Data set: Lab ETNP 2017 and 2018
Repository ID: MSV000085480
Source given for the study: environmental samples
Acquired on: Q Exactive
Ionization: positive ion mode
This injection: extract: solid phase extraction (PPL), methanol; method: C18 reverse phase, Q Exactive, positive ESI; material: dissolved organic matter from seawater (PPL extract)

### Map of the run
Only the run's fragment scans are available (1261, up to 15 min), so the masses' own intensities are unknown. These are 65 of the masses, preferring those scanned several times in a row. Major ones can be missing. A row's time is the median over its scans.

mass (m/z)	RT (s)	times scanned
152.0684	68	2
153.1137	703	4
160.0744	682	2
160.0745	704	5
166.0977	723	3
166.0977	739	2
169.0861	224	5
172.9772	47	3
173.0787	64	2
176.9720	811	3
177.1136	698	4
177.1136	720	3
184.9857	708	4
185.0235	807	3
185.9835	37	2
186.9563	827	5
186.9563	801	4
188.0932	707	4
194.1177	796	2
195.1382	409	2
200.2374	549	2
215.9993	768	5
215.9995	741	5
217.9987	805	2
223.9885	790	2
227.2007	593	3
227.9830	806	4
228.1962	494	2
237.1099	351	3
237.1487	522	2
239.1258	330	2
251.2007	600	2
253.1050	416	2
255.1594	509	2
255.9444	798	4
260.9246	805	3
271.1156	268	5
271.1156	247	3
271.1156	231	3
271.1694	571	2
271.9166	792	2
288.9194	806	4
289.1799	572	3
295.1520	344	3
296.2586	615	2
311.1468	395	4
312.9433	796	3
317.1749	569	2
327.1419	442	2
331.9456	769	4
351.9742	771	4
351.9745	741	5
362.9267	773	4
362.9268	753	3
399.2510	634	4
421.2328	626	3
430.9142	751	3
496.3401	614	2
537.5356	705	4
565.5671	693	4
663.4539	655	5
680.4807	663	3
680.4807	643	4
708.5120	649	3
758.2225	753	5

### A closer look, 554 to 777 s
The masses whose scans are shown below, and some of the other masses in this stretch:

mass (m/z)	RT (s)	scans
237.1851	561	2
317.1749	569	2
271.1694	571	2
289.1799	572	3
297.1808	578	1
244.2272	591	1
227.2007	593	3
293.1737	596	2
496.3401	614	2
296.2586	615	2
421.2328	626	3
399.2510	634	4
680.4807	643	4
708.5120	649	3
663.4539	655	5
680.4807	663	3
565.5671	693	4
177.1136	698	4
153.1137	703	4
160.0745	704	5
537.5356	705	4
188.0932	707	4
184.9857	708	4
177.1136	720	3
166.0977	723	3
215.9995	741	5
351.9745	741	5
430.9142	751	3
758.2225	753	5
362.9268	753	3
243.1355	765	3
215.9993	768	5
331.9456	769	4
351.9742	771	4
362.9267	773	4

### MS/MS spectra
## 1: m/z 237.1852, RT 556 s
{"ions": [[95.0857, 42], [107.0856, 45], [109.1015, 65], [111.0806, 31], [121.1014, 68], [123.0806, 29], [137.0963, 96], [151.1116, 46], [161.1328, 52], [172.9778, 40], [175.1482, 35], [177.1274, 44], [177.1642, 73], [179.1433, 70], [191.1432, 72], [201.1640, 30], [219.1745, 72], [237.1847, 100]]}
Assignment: Composition C15H25O2+; not identified further. (p = 1.00). Likely class: Prenol lipids.
Peak formulas, by exact mass: m/z 95.0857 C7H11+; m/z 107.0856 C8H11+; m/z 109.1015 C8H13+; m/z 111.0806 C7H11O+; m/z 121.1014 C9H13+; m/z 123.0806 C8H11O+; m/z 137.0963 C9H13O+; m/z 151.1116 C10H15O+ loss of C5H10O; m/z 161.1328 C12H17+ loss of C3H8O2; m/z 175.1482 C13H19+ loss of C2H6O2; m/z 177.1274 C12H17O+ loss of C3H8O; m/z 177.1642 C13H21+ loss of C2H4O2; m/z 179.1433 C12H19O+ loss of C3H6O; m/z 191.1432 C13H19O+ loss of C2H6O; m/z 201.1640 C15H21+ loss of 2 H2O; m/z 219.1745 C15H23O+ loss of H2O; m/z 237.1847 C15H25O2+ (precursor)

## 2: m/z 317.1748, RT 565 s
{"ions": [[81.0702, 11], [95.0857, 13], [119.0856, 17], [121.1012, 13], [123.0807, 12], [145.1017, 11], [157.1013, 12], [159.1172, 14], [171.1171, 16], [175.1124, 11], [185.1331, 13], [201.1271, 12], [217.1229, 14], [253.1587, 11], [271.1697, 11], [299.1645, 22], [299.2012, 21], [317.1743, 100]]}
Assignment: Composition C19H25O4+; not identified further. (p = 0.99).
Peak formulas, by exact mass: m/z 81.0702 C6H9+; m/z 95.0857 C7H11+; m/z 119.0856 C9H11+; m/z 121.1012 C9H13+; m/z 123.0807 C8H11O+; m/z 145.1017 C11H13+; m/z 157.1013 C12H13+; m/z 159.1172 C12H15+; m/z 171.1171 C13H15+; m/z 175.1124 C12H15O+; m/z 185.1331 C14H17+; m/z 201.1271 C14H17O+; m/z 217.1229 C14H17O2+; m/z 253.1587 C18H21O+ loss of CH2O2 + H2O; m/z 271.1697 C18H23O2+ loss of CH2O2; m/z 299.1645 C19H23O3+ loss of H2O; m/z 317.1743 C19H25O4+ (precursor)

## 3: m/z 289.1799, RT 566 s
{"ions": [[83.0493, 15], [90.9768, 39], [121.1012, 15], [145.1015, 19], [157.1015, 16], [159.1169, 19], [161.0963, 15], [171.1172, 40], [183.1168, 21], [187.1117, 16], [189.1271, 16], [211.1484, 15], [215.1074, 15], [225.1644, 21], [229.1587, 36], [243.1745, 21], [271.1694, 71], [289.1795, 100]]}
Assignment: Composition C18H25O3+; not identified further. (p = 1.00).
Peak formulas, by exact mass: m/z 83.0493 C5H7O+; m/z 121.1012 C9H13+; m/z 145.1015 C11H13+; m/z 157.1015 C12H13+; m/z 159.1169 C12H15+; m/z 161.0963 C11H13O+; m/z 171.1172 C13H15+; m/z 183.1168 C14H15+; m/z 187.1117 C13H15O+; m/z 189.1271 C13H17O+; m/z 211.1484 C16H19+ loss of C2H6O3; m/z 215.1074 C14H15O2+ loss of C4H10O; m/z 225.1644 C17H21+ loss of CH2O2 + H2O; m/z 229.1587 C16H21O+ loss of C2H4O2; m/z 243.1745 C17H23O+ loss of CH2O2; m/z 271.1694 C18H23O2+ loss of H2O; m/z 289.1795 C18H25O3+ (precursor)

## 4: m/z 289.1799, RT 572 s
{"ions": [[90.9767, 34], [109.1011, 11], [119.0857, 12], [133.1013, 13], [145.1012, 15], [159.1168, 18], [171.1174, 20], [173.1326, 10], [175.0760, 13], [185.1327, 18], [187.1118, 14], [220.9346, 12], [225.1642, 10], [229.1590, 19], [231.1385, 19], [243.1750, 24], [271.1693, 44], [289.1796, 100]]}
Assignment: Composition C18H25O3+; not identified further. (p = 1.00).
Peak formulas, by exact mass: m/z 109.1011 C8H13+; m/z 119.0857 C9H11+; m/z 133.1013 C10H13+; m/z 145.1012 C11H13+; m/z 159.1168 C12H15+; m/z 171.1174 C13H15+; m/z 173.1326 C13H17+; m/z 175.0760 C11H11O2+; m/z 185.1327 C14H17+; m/z 187.1118 C13H15O+; m/z 225.1642 C17H21+ loss of CH2O2 + H2O; m/z 229.1590 C16H21O+ loss of C2H4O2; m/z 231.1385 C15H19O2+ loss of C3H6O; m/z 243.1750 C17H23O+ loss of CH2O2; m/z 271.1693 C18H23O2+ loss of H2O; m/z 289.1796 C18H25O3+ (precursor)

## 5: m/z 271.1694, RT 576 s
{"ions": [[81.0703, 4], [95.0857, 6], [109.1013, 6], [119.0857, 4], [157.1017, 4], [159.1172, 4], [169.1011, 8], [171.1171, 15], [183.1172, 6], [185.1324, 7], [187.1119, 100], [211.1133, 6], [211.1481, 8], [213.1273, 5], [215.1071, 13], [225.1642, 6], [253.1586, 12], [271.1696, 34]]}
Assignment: Composition C18H23O2+; not identified further. (p = 1.00).
Peak formulas, by exact mass: m/z 81.0703 C6H9+; m/z 95.0857 C7H11+; m/z 109.1013 C8H13+; m/z 119.0857 C9H11+; m/z 157.1017 C12H13+; m/z 159.1172 C12H15+; m/z 169.1011 C13H13+; m/z 171.1171 C13H15+; m/z 183.1172 C14H15+ loss of C4H8O2; m/z 185.1324 C14H17+ loss of C4H6O2; m/z 187.1119 C13H15O+ loss of C5H8O; m/z 211.1481 C16H19+ loss of C2H4O2; m/z 213.1273 C15H17O+ loss of C3H6O; m/z 215.1071 C14H15O2+ loss of C4H8; m/z 225.1642 C17H21+ loss of CH2O2; m/z 253.1586 C18H21O+ loss of H2O; m/z 271.1696 C18H23O2+ (precursor)

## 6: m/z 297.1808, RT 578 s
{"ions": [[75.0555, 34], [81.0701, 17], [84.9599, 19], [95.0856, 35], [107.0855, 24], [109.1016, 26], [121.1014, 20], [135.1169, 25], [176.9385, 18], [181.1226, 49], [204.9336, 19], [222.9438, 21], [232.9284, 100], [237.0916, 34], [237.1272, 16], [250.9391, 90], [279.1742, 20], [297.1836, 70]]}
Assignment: Low-mass fragments fit 135.1169 C10H15+, 121.1014 C9H13+, 109.1016 C8H13+, 107.0855 C8H11+, 95.0856 C7H11+, 81.0701 C6H9+, 75.0555 C2H7N2O+. No confident formula. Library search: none.

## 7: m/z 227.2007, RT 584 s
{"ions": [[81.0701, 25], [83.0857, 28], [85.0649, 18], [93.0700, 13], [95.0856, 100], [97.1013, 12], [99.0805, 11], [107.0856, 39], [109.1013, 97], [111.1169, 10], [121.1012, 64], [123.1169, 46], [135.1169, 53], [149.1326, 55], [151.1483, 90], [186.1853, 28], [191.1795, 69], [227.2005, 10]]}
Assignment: Composition C14H27O2+; not identified further. (p = 1.00).
Peak formulas, by exact mass: m/z 81.0701 C6H9+; m/z 83.0857 C6H11+; m/z 85.0649 C5H9O+; m/z 93.0700 C7H9+; m/z 95.0856 C7H11+; m/z 97.1013 C7H13+; m/z 99.0805 C6H11O+; m/z 107.0856 C8H11+; m/z 109.1013 C8H13+; m/z 111.1169 C8H15+; m/z 121.1012 C9H13+; m/z 123.1169 C9H15+; m/z 149.1326 C11H17+; m/z 151.1483 C11H19+ loss of C3H8O2; m/z 191.1795 C14H23+ loss of 2 H2O; m/z 227.2005 C14H27O2+ (precursor)

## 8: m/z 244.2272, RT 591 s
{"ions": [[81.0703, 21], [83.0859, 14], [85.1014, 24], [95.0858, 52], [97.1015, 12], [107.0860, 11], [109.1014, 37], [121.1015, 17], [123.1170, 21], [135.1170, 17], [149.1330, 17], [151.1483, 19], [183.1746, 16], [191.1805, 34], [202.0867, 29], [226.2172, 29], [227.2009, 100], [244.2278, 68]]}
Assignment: A weak lead: NAE 12:0, C14H29NO2, [M+H]+. (p = 0.55).
Peak formulas, by exact mass: m/z 81.0703 C6H9+; m/z 83.0859 C6H11+; m/z 85.1014 C6H13+; m/z 95.0858 C7H11+; m/z 97.1015 C7H13+; m/z 107.0860 C8H11+; m/z 109.1014 C8H13+; m/z 121.1015 C9H13+; m/z 123.1170 C9H15+; m/z 149.1330 C11H17+; m/z 151.1483 C11H19+; m/z 183.1746 C12H23O+ loss of C2H7NO; m/z 191.1805 C14H23+ loss of 2 H2O + NH3; m/z 226.2172 C14H28NO+ loss of H2O; m/z 227.2009 C14H27O2+ loss of NH3; m/z 244.2278 C14H30NO2+ (precursor)

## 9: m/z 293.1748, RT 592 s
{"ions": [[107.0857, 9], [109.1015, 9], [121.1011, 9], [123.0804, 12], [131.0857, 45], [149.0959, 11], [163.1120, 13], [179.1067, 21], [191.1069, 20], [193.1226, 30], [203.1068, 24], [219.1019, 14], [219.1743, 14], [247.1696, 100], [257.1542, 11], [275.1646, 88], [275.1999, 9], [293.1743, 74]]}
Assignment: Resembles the [M+H]+ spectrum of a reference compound (CC(C(=O)O)=C1CCC2(C)CCC(O)C(C)C2C1=O, m/z 267.1591); the precursor differs by +C2H2. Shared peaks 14, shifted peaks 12. Formula C17H24O4, [M+H]+. Treat the relationship as a lead only.
Peak formulas, by exact mass: m/z 107.0857 C8H11+; m/z 109.1015 C8H13+; m/z 121.1011 C9H13+; m/z 123.0804 C8H11O+; m/z 131.0857 C10H11+; m/z 149.0959 C10H13O+; m/z 163.1120 C11H15O+; m/z 219.1743 C15H23O+ loss of C2H2O3; m/z 247.1696 C16H23O2+ loss of CH2O2; m/z 257.1542 C17H21O2+ loss of 2 H2O; m/z 275.1646 C17H23O3+ loss of H2O; m/z 293.1743 C17H25O4+ (precursor)

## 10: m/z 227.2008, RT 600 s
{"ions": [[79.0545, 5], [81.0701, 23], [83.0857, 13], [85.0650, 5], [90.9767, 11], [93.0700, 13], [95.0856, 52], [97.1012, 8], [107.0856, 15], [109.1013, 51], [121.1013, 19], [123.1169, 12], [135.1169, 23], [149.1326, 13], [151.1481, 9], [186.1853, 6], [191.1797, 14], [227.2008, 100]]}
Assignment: Comes out with scan 8, and the two masses fit one molecule, C14H29NO2, as [M+H]+ there and [M+H-NH3]+ here. So this ion is probably C14H27O2+.
Peak formulas, by exact mass: m/z 79.0545 C6H7+; m/z 81.0701 C6H9+; m/z 83.0857 C6H11+; m/z 85.0650 C5H9O+; m/z 93.0700 C7H9+; m/z 95.0856 C7H11+; m/z 97.1012 C7H13+; m/z 107.0856 C8H11+; m/z 109.1013 C8H13+; m/z 121.1013 C9H13+; m/z 123.1169 C9H15+; m/z 149.1326 C11H17+; m/z 151.1481 C11H19+ loss of C3H8O2; m/z 191.1797 C14H23+ loss of 2 H2O; m/z 227.2008 C14H27O2+ (precursor)

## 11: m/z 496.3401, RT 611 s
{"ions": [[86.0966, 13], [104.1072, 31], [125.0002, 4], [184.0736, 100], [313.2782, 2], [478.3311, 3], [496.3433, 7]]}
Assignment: Lipid: LPC 16:0 (C24H50NO7P, [M+H]+). Branching and the place of the chain on the backbone are not determined.
Peak formulas, by exact mass: m/z 86.0966 C5H12N+; m/z 104.1072 C5H14NO+; m/z 125.0002 C2H6O4P+; m/z 184.0736 C5H15NO4P+; m/z 496.3433 C24H51NO7P+ (precursor)

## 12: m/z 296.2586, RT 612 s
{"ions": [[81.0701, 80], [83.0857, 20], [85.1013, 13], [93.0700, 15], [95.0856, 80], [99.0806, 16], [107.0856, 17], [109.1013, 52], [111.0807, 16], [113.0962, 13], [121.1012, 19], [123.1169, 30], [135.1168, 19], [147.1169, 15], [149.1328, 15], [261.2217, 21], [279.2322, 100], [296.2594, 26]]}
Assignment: Composition C18H34NO2+; not identified further. (p = 1.00).
Peak formulas, by exact mass: m/z 81.0701 C6H9+; m/z 83.0857 C6H11+; m/z 85.1013 C6H13+; m/z 93.0700 C7H9+; m/z 95.0856 C7H11+; m/z 99.0806 C6H11O+; m/z 107.0856 C8H11+; m/z 109.1013 C8H13+; m/z 111.0807 C7H11O+; m/z 113.0962 C7H13O+; m/z 121.1012 C9H13+; m/z 123.1169 C9H15+; m/z 135.1168 C10H15+; m/z 147.1169 C11H15+; m/z 149.1328 C11H17+; m/z 261.2217 C18H29O+ loss of H2O + NH3; m/z 279.2322 C18H31O2+ loss of NH3; m/z 296.2594 C18H34NO2+ (precursor)

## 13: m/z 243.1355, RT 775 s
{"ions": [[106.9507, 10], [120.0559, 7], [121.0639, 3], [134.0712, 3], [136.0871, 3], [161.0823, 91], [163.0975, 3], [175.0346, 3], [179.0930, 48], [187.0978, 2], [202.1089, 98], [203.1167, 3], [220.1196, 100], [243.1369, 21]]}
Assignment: Composition C12H15N6+; not identified further. Another ion of the same compound would help confirm this. (p = 0.97).
Peak formulas, by exact mass: m/z 120.0559 C6H6N3+; m/z 161.0823 C8H9N4+ loss of C4H6N2; m/z 202.1089 C10H12N5+ loss of C2H3N; m/z 243.1369 C12H15N6+ (precursor)

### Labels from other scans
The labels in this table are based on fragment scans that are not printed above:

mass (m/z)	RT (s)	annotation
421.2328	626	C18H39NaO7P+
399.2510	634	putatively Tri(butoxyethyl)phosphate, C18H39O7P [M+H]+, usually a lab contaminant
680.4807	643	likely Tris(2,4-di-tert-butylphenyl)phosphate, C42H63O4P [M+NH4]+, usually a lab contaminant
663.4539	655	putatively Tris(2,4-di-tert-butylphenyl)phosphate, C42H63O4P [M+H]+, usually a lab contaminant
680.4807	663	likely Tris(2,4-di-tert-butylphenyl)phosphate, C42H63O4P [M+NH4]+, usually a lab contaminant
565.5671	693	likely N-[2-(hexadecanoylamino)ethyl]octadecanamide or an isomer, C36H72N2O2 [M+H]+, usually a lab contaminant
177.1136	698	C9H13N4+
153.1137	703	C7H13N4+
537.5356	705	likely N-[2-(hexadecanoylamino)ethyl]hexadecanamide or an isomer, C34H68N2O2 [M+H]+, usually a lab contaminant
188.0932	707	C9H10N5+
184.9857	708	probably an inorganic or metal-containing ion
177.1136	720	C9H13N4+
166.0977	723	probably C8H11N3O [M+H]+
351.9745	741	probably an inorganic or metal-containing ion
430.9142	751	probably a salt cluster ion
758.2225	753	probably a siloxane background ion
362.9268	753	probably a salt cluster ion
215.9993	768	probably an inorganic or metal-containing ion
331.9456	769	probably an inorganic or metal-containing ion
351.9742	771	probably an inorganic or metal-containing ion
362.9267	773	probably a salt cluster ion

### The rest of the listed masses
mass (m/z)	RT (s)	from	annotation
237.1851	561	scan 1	C15H25O2+
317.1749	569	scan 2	C19H25O4+
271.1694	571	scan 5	C18H23O2+
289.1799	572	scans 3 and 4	C18H25O3+
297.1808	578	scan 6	no label
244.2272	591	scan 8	tentatively NAE 12:0, C14H29NO2 [M+H]+
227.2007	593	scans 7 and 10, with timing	probably [M+H-NH3]+ of the molecule that gives 244.2272 (tentatively NAE 12:0)
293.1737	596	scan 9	probably C17H24O4 [M+H]+
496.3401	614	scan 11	LPC 16:0, C24H50NO7P [M+H]+
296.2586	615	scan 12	C18H34NO2+
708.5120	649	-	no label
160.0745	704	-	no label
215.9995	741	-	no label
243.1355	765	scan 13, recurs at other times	probably C12H15N6+ (perhaps background, or a peak's tail)

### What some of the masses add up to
- At 591 s, 2 masses probably come from one molecule, tentatively NAE 12:0 (C14H29NO2): 244.2272 [M+H]+ and 227.2007 [M+H-NH3]+.